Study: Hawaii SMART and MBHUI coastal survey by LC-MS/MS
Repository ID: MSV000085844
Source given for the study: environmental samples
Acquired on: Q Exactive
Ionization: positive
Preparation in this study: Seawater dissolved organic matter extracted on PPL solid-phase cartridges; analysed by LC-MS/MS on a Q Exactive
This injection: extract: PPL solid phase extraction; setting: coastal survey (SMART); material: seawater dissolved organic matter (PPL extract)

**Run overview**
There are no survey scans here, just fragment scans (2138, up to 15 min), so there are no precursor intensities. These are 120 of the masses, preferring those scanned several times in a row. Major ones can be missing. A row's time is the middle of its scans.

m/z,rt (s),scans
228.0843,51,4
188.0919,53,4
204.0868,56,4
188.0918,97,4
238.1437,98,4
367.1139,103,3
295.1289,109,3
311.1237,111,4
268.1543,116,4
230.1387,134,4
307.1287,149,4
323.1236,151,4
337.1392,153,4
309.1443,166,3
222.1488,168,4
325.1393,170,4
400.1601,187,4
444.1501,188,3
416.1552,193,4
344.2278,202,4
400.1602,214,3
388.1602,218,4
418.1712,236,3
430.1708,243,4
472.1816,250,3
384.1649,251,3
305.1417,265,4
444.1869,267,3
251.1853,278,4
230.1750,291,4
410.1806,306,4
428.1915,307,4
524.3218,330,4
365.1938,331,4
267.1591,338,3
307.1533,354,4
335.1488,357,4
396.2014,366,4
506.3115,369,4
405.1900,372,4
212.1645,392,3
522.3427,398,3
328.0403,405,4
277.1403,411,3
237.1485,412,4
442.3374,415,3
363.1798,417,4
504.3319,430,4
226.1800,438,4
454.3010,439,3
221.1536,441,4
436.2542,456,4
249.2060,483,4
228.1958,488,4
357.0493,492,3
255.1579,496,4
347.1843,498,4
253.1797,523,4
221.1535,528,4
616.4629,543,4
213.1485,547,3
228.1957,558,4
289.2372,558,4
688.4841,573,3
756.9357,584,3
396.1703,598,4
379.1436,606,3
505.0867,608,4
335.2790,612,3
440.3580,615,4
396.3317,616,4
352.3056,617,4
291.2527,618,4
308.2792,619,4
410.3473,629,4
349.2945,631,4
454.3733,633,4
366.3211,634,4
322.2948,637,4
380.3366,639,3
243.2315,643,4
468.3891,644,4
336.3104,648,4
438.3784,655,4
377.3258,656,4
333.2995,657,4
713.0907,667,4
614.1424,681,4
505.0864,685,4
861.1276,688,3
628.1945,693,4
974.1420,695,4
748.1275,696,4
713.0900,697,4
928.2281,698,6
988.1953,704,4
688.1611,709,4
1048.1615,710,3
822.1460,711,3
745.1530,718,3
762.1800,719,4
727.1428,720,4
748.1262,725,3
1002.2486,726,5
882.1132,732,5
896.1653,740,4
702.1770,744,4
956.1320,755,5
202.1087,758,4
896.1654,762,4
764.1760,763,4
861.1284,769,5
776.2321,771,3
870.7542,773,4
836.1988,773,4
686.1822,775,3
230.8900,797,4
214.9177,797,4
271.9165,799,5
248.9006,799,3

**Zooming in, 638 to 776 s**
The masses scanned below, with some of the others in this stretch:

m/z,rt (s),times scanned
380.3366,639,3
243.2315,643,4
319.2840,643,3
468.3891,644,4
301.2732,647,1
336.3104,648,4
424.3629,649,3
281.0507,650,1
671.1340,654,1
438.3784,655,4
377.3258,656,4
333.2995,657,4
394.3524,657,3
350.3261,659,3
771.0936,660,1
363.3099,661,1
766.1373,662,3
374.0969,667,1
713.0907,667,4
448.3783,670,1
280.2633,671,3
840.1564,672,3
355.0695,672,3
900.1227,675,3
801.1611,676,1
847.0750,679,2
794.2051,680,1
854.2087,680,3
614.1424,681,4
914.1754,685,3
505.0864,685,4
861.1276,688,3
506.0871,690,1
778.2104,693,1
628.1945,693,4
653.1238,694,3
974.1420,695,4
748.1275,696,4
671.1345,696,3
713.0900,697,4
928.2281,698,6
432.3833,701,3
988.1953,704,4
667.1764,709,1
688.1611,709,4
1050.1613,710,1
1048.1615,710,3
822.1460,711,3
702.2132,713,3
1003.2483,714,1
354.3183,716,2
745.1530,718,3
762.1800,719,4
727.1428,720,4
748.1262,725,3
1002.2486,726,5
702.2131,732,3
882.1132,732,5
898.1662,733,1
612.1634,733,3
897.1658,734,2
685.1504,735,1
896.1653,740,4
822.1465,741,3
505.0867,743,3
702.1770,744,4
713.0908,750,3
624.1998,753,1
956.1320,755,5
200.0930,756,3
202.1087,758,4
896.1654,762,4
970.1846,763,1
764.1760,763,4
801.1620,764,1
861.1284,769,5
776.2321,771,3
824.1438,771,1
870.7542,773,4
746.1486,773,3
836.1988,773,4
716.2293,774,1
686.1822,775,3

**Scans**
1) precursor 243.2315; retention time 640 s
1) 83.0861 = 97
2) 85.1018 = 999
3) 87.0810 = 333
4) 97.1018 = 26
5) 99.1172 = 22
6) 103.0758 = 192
C15H31O2+; most likely C15H30O2 as [M+H]+. No structure assigned.
Annotated peaks:
103.0758 C5H11O2+
87.0810 C5H11O+
85.1018 C6H13+
83.0861 C6H11+

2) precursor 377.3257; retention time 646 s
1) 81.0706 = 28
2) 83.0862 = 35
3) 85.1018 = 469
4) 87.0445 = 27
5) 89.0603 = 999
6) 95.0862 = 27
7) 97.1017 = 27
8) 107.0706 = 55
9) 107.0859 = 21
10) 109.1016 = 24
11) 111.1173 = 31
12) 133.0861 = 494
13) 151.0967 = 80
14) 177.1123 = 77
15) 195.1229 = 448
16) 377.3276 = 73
The ion is C21H45O5+. Class: Organooxygen compounds.
Annotated peaks:
377.3276 C21H45O5+ (precursor)
195.1229 C8H19O5+
151.0967 C6H15O4+
107.0706 C4H11O3+
85.1018 C6H13+

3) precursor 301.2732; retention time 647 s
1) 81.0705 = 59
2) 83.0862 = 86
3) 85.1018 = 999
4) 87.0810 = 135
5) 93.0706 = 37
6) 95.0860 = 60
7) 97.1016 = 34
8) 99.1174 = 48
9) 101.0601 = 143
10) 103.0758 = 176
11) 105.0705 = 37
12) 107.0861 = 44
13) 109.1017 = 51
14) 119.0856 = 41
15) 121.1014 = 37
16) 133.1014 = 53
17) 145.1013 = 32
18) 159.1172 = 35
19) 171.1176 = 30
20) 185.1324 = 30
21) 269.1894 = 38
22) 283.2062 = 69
C18H37O3+; most likely C18H36O3 as [M+H]+. No structure assigned.
Annotated peaks:
133.1014 C10H13+
119.0856 C9H11+
109.1017 C8H13+
107.0861 C8H11+
103.0758 C5H11O2+
101.0601 C5H9O2+
99.1174 C7H15+
95.0860 C7H11+
87.0810 C5H11O+
85.1018 C6H13+
83.0862 C6H11+
81.0705 C6H9+

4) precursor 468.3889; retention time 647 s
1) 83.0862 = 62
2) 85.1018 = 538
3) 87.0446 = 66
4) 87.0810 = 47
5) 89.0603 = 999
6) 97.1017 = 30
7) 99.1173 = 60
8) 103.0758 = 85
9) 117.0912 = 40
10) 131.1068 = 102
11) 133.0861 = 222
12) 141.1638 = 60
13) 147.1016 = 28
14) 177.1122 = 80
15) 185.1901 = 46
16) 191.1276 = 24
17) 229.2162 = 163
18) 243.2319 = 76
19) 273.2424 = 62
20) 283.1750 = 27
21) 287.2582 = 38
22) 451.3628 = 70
C24H54NO7+; most likely C24H50O7 as [M+NH4]+. No structure assigned.
Annotated peaks:
451.3628 C24H51O7+ (NH3 lost)
243.2319 C15H31O2+
229.2162 C14H29O2+
185.1901 C12H25O+
141.1638 C10H21+
131.1068 C7H15O2+
103.0758 C5H11O2+
99.1173 C7H15+
87.0810 C5H11O+
87.0446 C4H7O2+
85.1018 C6H13+
83.0862 C6H11+

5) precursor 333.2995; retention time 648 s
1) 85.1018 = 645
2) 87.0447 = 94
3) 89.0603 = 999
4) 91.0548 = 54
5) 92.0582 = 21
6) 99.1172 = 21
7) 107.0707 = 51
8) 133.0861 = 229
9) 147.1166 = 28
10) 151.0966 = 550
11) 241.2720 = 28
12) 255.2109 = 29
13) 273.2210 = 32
The ion is C19H41O4+.
Annotated peaks:
151.0966 C6H15O4+
107.0707 C4H11O3+
91.0548 C7H7+
87.0447 C4H7O2+
85.1018 C6H13+

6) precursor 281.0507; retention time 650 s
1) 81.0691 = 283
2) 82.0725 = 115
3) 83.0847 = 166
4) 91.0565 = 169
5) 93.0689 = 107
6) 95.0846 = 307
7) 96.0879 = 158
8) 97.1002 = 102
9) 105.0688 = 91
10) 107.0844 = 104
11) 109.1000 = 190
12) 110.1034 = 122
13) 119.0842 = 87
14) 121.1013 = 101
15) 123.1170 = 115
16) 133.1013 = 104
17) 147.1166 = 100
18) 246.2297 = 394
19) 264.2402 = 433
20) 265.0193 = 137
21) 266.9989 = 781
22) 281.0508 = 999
No confident formula. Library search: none.

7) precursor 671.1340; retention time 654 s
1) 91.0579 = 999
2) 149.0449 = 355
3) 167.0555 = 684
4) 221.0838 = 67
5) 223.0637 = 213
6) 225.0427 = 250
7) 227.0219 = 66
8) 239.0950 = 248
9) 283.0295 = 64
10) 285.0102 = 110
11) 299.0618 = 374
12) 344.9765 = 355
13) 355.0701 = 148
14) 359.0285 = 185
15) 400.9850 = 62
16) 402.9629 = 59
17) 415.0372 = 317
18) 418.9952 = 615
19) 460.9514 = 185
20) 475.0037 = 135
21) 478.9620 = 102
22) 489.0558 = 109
Likely siloxane background ion.

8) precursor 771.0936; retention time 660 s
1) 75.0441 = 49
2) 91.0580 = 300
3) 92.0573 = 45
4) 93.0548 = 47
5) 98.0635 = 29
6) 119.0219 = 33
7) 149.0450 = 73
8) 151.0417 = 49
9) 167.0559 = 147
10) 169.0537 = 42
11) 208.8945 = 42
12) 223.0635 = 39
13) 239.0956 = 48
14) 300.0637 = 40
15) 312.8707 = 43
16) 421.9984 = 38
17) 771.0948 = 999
Fragments with one fitting formula: 149.0450 C5H9O5+, 93.0548 C3H9O3+, 75.0441 C3H7O2+. No confident formula. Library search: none.

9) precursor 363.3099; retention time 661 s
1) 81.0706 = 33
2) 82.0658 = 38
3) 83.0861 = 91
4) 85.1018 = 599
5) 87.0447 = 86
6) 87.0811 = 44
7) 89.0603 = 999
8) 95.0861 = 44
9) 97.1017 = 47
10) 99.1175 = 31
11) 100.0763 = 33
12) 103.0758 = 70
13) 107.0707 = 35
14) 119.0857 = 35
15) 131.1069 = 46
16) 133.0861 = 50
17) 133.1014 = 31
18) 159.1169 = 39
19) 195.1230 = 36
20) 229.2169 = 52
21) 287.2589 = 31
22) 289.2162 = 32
C20H43O5+; most likely C20H42O5 as [M+H]+. No structure assigned.
Annotated peaks:
229.2169 C14H29O2+
131.1069 C7H15O2+
103.0758 C5H11O2+
97.1017 C7H13+
95.0861 C7H11+
87.0811 C5H11O+
87.0447 C4H7O2+
85.1018 C6H13+
83.0861 C6H11+

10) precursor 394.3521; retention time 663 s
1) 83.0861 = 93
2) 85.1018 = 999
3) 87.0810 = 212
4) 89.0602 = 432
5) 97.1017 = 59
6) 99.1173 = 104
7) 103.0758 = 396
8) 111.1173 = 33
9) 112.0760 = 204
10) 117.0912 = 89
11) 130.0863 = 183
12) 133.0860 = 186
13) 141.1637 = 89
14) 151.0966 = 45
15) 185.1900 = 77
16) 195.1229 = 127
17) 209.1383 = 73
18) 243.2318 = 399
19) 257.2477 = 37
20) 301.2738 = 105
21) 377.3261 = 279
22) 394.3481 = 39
The ion is C21H48NO5+.
Annotated peaks:
377.3261 C21H45O5+ (NH3 lost)
301.2738 C18H37O3+
209.1383 C9H21O5+
195.1229 C8H19O5+
185.1900 C12H25O+
151.0966 C6H15O4+
141.1637 C10H21+
117.0912 C6H13O2+
103.0758 C5H11O2+
99.1173 C7H15+
97.1017 C7H13+
87.0810 C5H11O+
85.1018 C6H13+
83.0861 C6H11+

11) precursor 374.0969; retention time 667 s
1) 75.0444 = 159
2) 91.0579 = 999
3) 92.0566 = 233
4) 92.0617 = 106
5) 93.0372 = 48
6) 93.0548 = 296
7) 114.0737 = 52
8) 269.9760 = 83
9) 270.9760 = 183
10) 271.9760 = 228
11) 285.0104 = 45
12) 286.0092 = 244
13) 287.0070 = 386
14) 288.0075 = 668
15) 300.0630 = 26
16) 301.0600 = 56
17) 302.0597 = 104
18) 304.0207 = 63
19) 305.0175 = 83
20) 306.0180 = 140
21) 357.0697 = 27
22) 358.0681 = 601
Fragments with one fitting formula: 93.0548 C3H9O3+, 75.0444 C3H7O2+. No confident formula. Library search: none.

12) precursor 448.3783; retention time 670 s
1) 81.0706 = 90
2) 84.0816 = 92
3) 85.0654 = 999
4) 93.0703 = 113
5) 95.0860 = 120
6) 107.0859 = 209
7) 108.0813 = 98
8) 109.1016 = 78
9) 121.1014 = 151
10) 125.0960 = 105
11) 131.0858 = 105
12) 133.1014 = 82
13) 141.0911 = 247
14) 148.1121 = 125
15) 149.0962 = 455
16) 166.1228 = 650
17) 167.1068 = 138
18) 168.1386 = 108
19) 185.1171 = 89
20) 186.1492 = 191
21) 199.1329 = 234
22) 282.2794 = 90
The ion is C28H50NO3+.
Annotated peaks:
282.2794 C18H36NO+
199.1329 C11H19O3+
186.1492 C10H20NO2+
185.1171 C10H17O3+
168.1386 C10H18NO+
167.1068 C10H15O2+
166.1228 C10H16NO+
149.0962 C10H13O+
148.1121 C10H14N+
141.0911 C8H13O2+
133.1014 C10H13+
131.0858 C10H11+
125.0960 C8H13O+
121.1014 C9H13+
109.1016 C8H13+
108.0813 C7H10N+
107.0859 C8H11+
95.0860 C7H11+
93.0703 C7H9+
85.0654 C5H9O+
84.0816 C5H10N+
81.0706 C6H9+

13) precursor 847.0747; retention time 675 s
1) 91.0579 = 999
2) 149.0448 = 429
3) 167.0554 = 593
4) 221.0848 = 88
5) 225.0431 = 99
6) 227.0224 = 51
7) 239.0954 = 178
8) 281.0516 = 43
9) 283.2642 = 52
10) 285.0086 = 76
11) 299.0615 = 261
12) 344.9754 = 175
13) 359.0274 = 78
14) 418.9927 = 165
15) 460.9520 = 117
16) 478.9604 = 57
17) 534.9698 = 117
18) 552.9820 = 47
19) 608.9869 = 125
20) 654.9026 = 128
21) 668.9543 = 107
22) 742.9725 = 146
Likely siloxane background ion.

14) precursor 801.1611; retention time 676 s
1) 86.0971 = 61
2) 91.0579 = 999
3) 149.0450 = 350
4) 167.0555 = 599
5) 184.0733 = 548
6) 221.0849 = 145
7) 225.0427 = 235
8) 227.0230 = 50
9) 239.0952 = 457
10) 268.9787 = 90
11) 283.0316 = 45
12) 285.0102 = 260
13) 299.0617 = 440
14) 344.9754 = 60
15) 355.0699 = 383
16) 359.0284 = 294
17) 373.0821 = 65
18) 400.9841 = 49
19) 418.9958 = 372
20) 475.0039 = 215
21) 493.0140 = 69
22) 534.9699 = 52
Likely siloxane background ion.

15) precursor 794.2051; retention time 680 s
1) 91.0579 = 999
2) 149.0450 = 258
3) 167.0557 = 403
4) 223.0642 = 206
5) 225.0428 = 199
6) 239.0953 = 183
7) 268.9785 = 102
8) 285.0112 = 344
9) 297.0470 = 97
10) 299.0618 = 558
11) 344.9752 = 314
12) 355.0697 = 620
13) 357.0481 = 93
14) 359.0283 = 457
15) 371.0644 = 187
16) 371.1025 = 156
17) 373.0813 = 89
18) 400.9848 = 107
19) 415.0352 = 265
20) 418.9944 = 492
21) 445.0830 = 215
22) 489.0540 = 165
Likely siloxane background ion.

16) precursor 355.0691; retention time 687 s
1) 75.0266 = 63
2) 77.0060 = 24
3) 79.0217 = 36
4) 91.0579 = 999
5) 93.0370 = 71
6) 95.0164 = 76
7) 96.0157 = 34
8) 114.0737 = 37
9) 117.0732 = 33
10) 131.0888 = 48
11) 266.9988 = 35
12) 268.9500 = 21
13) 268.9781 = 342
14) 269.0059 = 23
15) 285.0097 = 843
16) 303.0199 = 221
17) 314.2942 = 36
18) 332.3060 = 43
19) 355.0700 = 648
Likely siloxane background ion.

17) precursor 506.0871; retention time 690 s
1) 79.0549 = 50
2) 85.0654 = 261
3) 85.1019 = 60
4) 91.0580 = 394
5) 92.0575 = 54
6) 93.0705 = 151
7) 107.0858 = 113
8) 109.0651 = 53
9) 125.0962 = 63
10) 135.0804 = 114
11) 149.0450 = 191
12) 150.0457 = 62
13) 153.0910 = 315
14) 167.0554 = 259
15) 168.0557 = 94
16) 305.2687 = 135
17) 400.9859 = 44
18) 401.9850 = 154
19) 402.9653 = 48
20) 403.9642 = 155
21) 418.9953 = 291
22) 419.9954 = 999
Fragments with one fitting formula: 168.0557 C10H6N3+, 149.0450 C5H9O5+, 125.0962 C8H13O+, 109.0651 C7H9O+, 107.0858 C8H11+, 93.0705 C7H9+, 85.1019 C6H13+, 85.0654 C5H9O+. No confident formula. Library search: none.

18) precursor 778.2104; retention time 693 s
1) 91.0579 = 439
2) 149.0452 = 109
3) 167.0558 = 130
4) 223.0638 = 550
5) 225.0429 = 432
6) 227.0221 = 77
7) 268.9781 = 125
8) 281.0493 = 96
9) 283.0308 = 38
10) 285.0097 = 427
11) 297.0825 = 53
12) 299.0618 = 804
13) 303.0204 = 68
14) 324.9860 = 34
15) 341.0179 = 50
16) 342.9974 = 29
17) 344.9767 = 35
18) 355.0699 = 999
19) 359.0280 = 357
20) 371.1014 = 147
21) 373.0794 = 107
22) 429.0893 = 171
Likely siloxane background ion.

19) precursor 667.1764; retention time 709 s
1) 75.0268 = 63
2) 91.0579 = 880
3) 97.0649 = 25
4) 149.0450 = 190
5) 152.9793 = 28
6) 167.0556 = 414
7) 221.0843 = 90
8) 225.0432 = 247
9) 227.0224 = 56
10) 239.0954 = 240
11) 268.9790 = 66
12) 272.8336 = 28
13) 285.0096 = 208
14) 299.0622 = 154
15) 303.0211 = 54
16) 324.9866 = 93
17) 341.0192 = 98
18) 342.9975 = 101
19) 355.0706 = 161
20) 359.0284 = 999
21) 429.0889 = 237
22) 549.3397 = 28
Likely siloxane background ion.

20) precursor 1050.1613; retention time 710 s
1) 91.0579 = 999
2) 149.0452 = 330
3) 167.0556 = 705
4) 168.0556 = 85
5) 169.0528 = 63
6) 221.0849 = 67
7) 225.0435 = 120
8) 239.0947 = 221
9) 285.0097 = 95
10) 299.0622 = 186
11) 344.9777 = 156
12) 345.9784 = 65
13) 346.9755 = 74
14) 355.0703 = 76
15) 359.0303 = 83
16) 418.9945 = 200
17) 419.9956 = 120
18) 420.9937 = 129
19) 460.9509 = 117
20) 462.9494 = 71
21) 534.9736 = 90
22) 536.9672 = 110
Fragments with one fitting formula: 168.0556 C10H6N3+, 149.0452 C5H9O5+. No confident formula. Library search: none.

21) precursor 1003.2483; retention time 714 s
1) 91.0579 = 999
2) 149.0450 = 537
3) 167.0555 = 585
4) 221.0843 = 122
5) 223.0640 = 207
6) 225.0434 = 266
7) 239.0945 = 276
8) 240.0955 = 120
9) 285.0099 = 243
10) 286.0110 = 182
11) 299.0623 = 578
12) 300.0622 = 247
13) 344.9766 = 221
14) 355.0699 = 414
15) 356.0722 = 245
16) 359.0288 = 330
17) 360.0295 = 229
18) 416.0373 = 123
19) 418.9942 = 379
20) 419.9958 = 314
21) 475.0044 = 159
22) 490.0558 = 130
Likely siloxane background ion.

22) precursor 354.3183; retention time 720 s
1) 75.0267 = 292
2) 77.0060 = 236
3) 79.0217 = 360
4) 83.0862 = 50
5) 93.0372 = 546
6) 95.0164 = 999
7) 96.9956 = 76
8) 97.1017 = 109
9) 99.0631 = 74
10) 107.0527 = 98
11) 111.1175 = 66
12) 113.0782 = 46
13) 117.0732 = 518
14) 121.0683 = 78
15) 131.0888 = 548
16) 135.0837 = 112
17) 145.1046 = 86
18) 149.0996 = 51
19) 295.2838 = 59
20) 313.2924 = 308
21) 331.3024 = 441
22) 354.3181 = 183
Fragments with one fitting formula: 111.1175 C8H15+, 97.1017 C7H13+, 83.0862 C6H11+. No confident formula. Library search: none.

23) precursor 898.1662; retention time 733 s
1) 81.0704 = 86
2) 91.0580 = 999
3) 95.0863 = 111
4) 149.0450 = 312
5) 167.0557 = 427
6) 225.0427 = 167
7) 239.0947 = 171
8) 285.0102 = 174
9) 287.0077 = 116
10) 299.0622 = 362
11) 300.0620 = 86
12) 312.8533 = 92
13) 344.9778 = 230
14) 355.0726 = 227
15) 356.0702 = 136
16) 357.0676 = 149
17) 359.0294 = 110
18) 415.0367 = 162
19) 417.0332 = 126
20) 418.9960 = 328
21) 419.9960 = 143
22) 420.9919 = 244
Fragments with one fitting formula: 149.0450 C5H9O5+, 95.0863 C7H11+, 81.0704 C6H9+. No confident formula. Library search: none.

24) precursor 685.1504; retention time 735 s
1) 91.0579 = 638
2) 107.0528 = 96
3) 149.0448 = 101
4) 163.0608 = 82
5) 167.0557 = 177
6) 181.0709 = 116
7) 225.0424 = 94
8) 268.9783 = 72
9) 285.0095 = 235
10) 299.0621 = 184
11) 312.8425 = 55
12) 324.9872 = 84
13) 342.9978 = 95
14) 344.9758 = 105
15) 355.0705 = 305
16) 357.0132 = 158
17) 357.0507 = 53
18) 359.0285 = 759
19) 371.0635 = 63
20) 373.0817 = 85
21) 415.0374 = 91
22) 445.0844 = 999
Likely siloxane background ion.

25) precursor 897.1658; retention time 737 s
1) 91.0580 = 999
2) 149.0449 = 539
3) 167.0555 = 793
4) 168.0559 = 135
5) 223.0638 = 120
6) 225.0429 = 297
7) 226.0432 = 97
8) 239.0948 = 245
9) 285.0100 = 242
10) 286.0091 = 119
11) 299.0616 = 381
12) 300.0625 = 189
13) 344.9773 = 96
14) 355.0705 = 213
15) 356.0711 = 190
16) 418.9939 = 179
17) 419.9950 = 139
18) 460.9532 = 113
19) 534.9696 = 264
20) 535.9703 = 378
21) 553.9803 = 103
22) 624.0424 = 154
Likely siloxane background ion.

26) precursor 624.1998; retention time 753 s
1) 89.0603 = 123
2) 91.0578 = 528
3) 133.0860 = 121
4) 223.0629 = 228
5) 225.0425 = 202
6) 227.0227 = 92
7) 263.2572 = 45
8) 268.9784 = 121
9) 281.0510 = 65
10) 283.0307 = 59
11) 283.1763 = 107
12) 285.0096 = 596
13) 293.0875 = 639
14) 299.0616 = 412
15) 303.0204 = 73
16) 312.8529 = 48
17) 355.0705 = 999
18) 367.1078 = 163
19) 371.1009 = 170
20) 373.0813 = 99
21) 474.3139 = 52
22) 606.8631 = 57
Likely siloxane background ion.

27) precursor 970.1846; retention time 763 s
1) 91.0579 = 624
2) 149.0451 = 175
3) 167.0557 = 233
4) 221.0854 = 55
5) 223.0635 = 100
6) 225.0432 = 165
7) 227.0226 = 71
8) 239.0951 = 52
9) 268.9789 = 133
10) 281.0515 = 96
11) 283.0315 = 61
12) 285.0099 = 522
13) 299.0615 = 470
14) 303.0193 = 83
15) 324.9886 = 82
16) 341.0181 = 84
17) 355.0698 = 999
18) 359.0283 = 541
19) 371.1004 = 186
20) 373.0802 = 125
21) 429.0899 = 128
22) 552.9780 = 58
Likely siloxane background ion.

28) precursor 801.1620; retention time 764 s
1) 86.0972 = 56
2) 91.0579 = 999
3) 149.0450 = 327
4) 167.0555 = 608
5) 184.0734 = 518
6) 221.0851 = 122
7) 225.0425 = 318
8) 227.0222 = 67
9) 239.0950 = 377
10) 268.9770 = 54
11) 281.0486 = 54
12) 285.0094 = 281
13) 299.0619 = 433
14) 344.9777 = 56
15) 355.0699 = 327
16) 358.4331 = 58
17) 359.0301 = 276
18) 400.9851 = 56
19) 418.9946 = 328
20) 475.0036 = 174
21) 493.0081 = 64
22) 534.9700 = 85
Likely siloxane background ion.

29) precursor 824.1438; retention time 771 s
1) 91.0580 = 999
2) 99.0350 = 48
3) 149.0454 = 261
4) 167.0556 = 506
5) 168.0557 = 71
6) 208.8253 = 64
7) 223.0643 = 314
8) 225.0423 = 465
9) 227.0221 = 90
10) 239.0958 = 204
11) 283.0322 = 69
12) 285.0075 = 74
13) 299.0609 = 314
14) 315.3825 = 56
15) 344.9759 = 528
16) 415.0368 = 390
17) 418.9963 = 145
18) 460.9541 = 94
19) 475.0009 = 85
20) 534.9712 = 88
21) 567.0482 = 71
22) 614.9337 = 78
Likely siloxane background ion.

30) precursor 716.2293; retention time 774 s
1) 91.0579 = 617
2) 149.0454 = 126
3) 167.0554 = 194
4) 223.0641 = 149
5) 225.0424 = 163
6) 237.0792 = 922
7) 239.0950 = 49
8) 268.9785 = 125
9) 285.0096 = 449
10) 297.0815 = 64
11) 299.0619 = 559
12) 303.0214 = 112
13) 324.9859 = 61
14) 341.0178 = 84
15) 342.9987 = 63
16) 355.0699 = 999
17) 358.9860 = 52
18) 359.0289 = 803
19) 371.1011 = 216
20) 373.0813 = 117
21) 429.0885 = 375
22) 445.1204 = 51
Likely siloxane background ion.

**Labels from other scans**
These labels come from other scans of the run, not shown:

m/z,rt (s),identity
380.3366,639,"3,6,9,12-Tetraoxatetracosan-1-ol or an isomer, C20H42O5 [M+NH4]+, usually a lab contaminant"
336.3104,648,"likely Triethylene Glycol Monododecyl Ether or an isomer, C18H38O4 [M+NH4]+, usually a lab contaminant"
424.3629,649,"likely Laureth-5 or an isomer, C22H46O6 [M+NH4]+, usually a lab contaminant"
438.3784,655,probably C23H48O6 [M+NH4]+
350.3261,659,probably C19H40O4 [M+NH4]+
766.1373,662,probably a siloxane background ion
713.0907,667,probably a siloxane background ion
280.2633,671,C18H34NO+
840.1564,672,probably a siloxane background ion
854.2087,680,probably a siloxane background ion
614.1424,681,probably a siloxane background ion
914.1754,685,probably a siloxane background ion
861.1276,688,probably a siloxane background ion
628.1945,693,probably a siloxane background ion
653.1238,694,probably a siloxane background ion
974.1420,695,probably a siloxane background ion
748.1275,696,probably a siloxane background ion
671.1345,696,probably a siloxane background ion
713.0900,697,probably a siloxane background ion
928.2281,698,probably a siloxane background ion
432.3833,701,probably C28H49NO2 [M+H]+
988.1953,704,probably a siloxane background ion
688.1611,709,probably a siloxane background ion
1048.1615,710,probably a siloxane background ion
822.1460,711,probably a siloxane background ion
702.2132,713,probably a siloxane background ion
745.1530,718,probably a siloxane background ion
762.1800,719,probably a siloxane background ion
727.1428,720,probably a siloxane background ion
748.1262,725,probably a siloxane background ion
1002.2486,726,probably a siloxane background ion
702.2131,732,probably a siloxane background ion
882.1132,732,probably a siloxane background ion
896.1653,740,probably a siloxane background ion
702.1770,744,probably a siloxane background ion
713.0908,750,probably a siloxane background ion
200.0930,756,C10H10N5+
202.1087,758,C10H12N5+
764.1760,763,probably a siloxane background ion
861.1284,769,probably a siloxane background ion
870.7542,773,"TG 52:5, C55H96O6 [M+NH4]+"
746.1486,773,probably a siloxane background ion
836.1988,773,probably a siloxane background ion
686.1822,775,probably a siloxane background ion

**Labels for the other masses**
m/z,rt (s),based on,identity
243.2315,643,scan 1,probably C15H30O2 [M+H]+
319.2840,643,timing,"probably [M+H]+ of the molecule that gives 336.3104 (likely Triethylene Glycol Monododecyl Ether or an isomer), usually a lab contaminant"
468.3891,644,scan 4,"probably C24H50O7 [M+NH4]+, in a PEG-type series, so probably a contaminant"
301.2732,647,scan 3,probably C18H36O3 [M+H]+
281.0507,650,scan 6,not assigned
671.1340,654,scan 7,probably a siloxane background ion
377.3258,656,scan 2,C21H45O5+
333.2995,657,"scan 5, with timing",probably [M+H]+ of the molecule that gives 350.3261 (C19H40O4)
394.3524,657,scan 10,C21H48NO5+
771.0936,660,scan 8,not assigned
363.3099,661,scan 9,probably C20H42O5 [M+H]+
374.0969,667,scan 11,not assigned
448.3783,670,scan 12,C28H50NO3+
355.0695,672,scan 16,probably a siloxane background ion
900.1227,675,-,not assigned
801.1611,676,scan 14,probably a siloxane background ion
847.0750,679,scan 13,probably a siloxane background ion
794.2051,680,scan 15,probably a siloxane background ion
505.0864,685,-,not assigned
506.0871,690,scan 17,not assigned
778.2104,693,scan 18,probably a siloxane background ion
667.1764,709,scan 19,probably a siloxane background ion
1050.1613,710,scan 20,not assigned
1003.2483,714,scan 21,probably a siloxane background ion
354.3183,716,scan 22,not assigned
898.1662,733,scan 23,not assigned
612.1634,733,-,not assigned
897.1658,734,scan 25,probably a siloxane background ion
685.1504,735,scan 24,probably a siloxane background ion
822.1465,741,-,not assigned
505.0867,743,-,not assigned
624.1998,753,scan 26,probably a siloxane background ion
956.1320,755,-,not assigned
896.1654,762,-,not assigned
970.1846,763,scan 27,probably a siloxane background ion
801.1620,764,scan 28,probably a siloxane background ion
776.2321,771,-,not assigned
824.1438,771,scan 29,probably a siloxane background ion
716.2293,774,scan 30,probably a siloxane background ion

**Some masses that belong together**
- At 648 s, 2 masses probably come from one molecule, likely Triethylene Glycol Monododecyl Ether or an isomer (C18H38O4), usually a lab contaminant: 336.3104 [M+NH4]+ and 319.2840 [M+H]+.
- At 659 s, 2 masses probably come from one molecule, C19H40O4: 350.3261 [M+NH4]+ and 333.2995 [M+H]+.